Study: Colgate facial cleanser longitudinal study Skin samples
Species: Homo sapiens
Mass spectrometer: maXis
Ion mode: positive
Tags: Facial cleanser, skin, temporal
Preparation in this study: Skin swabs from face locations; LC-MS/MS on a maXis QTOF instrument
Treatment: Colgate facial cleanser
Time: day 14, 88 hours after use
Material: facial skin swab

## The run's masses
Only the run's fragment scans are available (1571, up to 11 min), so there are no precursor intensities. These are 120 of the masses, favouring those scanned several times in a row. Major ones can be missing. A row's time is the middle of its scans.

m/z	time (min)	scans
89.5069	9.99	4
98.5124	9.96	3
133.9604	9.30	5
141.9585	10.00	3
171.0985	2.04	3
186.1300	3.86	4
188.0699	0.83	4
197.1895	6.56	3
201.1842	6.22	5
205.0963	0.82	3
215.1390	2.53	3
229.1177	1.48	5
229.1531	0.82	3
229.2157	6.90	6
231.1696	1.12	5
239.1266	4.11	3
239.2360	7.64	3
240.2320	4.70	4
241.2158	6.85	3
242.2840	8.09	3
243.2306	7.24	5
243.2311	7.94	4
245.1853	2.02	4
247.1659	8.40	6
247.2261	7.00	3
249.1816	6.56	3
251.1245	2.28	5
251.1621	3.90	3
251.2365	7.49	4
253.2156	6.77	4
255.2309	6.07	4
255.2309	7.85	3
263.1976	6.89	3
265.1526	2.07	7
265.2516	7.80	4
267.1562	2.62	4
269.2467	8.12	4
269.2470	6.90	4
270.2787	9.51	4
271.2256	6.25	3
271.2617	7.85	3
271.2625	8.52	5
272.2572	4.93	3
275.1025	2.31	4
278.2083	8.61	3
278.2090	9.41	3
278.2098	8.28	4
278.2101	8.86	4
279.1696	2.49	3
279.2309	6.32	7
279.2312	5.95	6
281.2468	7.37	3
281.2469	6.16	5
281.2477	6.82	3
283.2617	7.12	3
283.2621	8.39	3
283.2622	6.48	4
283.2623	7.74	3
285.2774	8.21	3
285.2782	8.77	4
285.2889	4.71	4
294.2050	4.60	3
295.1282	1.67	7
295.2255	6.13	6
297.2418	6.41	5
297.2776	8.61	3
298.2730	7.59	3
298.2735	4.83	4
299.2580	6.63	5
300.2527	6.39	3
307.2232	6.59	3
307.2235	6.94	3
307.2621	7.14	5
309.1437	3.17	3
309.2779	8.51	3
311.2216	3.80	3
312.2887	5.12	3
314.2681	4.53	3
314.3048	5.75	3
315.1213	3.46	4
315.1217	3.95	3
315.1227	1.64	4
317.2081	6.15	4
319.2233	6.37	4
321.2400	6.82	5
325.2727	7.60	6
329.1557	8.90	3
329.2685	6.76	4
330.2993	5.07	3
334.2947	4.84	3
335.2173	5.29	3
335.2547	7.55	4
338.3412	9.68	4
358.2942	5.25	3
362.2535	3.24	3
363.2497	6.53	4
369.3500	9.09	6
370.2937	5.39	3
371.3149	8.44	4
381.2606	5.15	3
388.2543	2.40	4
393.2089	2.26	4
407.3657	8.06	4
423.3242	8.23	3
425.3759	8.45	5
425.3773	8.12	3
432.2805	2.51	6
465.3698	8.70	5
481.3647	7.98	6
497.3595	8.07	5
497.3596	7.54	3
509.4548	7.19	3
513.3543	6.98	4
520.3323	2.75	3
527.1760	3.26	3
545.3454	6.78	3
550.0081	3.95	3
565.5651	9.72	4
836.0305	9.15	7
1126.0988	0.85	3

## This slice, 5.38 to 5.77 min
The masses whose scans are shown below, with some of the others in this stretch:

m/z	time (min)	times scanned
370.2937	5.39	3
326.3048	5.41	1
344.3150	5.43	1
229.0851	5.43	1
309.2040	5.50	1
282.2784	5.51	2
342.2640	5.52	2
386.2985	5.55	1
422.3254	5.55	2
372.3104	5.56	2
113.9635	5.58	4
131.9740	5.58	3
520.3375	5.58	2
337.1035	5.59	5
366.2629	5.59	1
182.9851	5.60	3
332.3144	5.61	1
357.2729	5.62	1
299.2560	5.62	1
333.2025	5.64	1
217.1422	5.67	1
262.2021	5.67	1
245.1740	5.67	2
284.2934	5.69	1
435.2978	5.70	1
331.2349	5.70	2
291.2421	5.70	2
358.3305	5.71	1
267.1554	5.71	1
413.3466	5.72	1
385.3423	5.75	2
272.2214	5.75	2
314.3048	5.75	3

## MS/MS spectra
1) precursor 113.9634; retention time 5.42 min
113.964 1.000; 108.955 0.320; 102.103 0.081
Likely inorganic or metal-containing ion. This scan alone may not settle the call.

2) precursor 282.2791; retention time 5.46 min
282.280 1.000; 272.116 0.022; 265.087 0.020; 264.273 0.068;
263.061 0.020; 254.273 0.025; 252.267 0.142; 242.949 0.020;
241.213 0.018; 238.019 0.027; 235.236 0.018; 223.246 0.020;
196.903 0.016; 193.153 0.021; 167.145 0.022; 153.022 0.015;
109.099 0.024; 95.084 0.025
The ion is C18H36NO+.

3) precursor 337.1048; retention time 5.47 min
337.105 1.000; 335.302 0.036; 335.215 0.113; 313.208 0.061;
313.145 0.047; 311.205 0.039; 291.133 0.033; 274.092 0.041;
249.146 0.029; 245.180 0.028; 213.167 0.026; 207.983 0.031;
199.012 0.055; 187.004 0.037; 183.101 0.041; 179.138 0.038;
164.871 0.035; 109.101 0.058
The ion is C18H18NaO5+. Another ion of the same compound would help confirm this.

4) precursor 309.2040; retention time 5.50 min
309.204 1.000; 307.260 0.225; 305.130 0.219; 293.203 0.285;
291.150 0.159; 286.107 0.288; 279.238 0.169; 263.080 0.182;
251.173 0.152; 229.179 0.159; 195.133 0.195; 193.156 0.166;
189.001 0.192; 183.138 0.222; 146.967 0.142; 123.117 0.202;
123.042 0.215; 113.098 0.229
Tentative composition C18H29O4+. This scan alone may not settle the call. Some main peaks are unassigned, so the spectrum may be mixed.

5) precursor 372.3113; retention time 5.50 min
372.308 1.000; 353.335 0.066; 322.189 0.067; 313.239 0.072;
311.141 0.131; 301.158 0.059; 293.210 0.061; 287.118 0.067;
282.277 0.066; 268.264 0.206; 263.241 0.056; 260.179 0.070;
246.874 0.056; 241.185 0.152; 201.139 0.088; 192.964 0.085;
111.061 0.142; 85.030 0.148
The ion is C21H42NO4+. This scan alone may not settle the call.

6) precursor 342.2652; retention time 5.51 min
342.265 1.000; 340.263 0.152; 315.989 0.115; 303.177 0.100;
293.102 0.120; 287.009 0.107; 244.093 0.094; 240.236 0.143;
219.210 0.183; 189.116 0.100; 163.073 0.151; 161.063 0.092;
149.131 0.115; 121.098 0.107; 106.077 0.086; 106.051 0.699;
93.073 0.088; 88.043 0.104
The ion is C19H36NO4+. This scan alone may not settle the call.

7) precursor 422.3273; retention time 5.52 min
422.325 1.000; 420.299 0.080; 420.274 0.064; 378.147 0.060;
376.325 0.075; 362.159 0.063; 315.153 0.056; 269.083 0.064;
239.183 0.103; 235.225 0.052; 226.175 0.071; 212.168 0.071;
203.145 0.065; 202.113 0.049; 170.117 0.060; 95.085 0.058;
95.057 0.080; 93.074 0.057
Tentative composition C25H44NO4+. This scan alone may not settle the call.

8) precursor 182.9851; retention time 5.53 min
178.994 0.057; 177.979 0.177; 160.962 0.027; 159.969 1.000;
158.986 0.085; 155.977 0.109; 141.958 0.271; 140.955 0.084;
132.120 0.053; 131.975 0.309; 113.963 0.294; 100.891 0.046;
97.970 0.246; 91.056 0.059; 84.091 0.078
Likely inorganic or metal-containing ion.

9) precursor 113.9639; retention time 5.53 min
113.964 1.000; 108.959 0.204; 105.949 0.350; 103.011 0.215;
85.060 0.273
Likely inorganic or metal-containing ion. This scan alone may not settle the call.

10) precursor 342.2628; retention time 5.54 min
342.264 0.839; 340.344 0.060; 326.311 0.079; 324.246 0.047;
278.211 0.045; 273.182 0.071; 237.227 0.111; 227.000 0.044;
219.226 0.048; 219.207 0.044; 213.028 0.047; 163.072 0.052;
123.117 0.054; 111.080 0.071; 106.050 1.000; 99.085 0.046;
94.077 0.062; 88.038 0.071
Tentative composition C19H36NO4+. Class: Carboxylic acids and derivatives.
Peaks: 88.038 = C3H6NO2+; 106.050 = C3H8NO3+; 111.080 = C7H11O+; 123.117 = C9H15+; 278.211 = C17H28NO2+; 342.264 = C19H36NO4+ precursor

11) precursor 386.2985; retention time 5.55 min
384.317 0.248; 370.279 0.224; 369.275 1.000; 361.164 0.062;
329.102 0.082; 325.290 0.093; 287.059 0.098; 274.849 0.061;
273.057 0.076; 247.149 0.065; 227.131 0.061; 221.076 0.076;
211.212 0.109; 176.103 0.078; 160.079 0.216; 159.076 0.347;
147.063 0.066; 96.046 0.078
Tentative composition C20H40N3O4+. This scan alone may not settle the call.
Peaks: 159.076 = C6H11N2O3+; 176.103 = C6H14N3O3+; 369.275 = C20H37N2O4+

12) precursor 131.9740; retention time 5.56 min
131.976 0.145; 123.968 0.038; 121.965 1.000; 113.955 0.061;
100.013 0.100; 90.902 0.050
Likely inorganic or metal-containing ion.

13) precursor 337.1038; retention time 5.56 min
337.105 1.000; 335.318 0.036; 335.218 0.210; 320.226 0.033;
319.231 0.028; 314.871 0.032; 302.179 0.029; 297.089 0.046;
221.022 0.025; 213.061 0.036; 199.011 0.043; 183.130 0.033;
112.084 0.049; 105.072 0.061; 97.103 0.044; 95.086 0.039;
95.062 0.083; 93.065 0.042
Tentative composition C18H18NaO5+. Another ion of the same compound would help confirm this.

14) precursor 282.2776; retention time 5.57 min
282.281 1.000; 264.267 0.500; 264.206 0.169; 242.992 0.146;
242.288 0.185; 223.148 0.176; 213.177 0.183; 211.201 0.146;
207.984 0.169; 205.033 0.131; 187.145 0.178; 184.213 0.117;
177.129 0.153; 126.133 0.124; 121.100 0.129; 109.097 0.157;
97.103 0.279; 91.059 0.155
Ion C18H36NO+, likely [M+H]+ of C18H35NO; structure open. Some main peaks are unassigned, so the spectrum may be mixed.

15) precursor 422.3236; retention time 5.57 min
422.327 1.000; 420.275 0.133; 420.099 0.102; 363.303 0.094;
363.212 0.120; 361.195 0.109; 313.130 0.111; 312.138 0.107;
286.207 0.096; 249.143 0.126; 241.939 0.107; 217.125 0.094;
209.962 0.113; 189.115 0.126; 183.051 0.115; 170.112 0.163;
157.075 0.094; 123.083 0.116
The ion is C25H44NO4+. This scan alone may not settle the call. Some main peaks are unassigned, so the spectrum may be mixed.

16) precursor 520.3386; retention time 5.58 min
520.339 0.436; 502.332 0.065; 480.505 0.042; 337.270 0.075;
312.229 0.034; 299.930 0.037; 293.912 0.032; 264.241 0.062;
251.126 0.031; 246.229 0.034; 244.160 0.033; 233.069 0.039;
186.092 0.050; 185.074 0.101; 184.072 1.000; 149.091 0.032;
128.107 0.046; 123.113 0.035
A weak lead: LPC 18:2, C26H50NO7P, [M+H]+.
Peaks: 128.107 = C7H14NO+; 184.072 = C5H15NO4P+; 186.092 = C12H12NO+; 502.332 = C26H49NO6P+; 520.339 = C26H51NO7P+ precursor

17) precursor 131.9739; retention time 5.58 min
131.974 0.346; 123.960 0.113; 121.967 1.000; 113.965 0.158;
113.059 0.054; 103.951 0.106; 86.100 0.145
Likely inorganic or metal-containing ion.

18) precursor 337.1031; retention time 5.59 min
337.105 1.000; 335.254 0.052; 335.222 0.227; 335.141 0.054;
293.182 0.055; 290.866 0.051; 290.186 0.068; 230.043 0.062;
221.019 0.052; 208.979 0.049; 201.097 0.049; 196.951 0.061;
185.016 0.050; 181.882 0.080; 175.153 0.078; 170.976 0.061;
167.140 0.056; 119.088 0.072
The ion is C18H18NaO5+. Another ion of the same compound would help confirm this.

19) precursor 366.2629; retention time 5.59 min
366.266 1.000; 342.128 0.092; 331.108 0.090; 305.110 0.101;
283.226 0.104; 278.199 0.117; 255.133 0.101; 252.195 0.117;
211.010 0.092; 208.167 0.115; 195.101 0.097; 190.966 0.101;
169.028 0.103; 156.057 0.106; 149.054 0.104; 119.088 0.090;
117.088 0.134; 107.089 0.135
Tentative composition C21H36NO4+.

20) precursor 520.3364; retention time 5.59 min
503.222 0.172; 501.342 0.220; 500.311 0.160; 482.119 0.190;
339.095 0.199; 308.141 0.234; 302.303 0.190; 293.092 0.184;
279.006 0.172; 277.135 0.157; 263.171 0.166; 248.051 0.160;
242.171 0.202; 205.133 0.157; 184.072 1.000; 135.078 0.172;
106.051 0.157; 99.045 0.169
The ion is C26H51NO7P+. This scan alone may not settle the call.

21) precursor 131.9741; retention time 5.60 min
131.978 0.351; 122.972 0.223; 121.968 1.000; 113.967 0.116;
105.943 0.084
Likely inorganic or metal-containing ion.

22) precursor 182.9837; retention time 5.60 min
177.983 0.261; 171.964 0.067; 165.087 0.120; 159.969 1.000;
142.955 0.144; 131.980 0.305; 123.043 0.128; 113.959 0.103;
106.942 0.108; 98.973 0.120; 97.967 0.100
Likely inorganic or metal-containing ion. This scan alone may not settle the call.

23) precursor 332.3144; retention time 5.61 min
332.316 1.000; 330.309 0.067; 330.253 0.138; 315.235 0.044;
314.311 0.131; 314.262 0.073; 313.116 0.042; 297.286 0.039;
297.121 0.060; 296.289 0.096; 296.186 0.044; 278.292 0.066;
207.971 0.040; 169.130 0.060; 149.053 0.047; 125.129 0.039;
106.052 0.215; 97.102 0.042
Tentative composition C19H42NO3+. This scan alone may not settle the call.

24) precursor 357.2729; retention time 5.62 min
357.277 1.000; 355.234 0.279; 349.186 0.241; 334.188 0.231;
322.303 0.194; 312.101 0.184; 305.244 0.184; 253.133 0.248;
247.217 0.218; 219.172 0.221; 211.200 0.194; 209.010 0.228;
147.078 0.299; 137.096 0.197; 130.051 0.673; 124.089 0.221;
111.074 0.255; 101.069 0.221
The ion is C19H37N2O4+. This scan alone may not settle the call. Some main peaks are unassigned, so the spectrum may be mixed.

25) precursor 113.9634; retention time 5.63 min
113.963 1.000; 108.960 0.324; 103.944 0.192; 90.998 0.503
Likely inorganic or metal-containing ion. This scan alone may not settle the call.

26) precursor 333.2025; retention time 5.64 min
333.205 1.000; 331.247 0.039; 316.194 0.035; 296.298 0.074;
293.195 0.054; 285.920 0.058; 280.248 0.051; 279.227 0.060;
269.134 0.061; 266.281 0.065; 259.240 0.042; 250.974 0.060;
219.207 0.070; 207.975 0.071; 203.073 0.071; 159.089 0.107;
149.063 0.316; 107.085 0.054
Tentative composition C20H29O4+. This scan alone may not settle the call.

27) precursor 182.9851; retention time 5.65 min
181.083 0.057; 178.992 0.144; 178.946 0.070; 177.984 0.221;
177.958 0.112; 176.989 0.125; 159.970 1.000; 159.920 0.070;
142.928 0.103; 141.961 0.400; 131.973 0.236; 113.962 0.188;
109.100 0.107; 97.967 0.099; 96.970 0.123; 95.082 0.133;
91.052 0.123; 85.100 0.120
Likely inorganic or metal-containing ion.

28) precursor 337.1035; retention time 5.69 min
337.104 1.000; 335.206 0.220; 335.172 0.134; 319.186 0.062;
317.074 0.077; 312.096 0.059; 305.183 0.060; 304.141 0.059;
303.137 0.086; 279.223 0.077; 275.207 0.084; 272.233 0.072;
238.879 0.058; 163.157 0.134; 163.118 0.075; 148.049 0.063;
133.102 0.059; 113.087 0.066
Low-mass fragments fit 133.102 C10H13+.

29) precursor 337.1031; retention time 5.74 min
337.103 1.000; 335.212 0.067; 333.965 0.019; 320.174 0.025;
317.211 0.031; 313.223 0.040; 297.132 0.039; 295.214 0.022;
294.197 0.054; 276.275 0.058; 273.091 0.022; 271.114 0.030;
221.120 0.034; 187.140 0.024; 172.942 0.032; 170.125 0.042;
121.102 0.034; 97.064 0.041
Tentative composition C18H18NaO5+. Another ion of the same compound would help confirm this.

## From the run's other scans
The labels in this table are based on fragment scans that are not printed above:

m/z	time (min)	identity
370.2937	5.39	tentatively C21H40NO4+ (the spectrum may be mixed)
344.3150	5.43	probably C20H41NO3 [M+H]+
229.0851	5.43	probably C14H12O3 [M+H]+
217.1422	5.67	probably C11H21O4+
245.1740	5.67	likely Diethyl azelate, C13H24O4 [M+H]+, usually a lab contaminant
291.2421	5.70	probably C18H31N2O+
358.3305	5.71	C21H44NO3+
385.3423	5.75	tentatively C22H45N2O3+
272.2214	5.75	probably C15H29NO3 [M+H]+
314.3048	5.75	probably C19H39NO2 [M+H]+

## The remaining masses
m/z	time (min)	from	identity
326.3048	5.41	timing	probably [M+H-H2O]+ of the molecule that gives 344.3150 (C20H41NO3)
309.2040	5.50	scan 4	tentatively C18H29O4+ (the spectrum may be mixed)
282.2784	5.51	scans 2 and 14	probably C18H35NO [M+H]+ (the spectrum may be mixed)
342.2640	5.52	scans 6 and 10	probably C19H36NO4+
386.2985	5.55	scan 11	tentatively C20H40N3O4+
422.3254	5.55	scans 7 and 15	tentatively C25H44NO4+
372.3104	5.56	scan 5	probably C21H42NO4+
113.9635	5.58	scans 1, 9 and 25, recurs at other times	probably an inorganic or metal-containing ion (perhaps background, or a peak's tail)
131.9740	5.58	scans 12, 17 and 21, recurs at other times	probably an inorganic or metal-containing ion (perhaps background, or a peak's tail)
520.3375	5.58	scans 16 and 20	tentatively LPC 18:2, C26H50NO7P [M+H]+
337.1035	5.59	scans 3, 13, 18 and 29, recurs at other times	probably C18H18NaO5+ (perhaps background, or a peak's tail)
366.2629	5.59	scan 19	tentatively C21H36NO4+
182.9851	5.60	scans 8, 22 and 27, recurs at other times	probably an inorganic or metal-containing ion (perhaps background, or a peak's tail)
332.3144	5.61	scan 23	tentatively C19H42NO3+
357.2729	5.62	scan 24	probably C19H37N2O4+ (the spectrum may be mixed)
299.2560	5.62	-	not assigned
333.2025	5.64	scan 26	tentatively C20H29O4+
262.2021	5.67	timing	probably [M+NH4]+ of the molecule that gives 245.1740 (likely Diethyl azelate), usually a lab contaminant
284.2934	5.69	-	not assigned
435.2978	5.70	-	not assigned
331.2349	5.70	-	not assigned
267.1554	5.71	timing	probably [M+Na]+ of the molecule that gives 245.1740 (likely Diethyl azelate), usually a lab contaminant
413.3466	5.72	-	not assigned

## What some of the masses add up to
- At 5.43 min, 2 masses probably come from one molecule, C20H41NO3: 344.3150 [M+H]+ and 326.3048 [M+H-H2O]+.
- At 5.67 min, 3 masses probably come from one molecule, likely Diethyl azelate (C13H24O4), usually a lab contaminant: 245.1740 [M+H]+, 267.1554 [M+Na]+ and 262.2021 [M+NH4]+.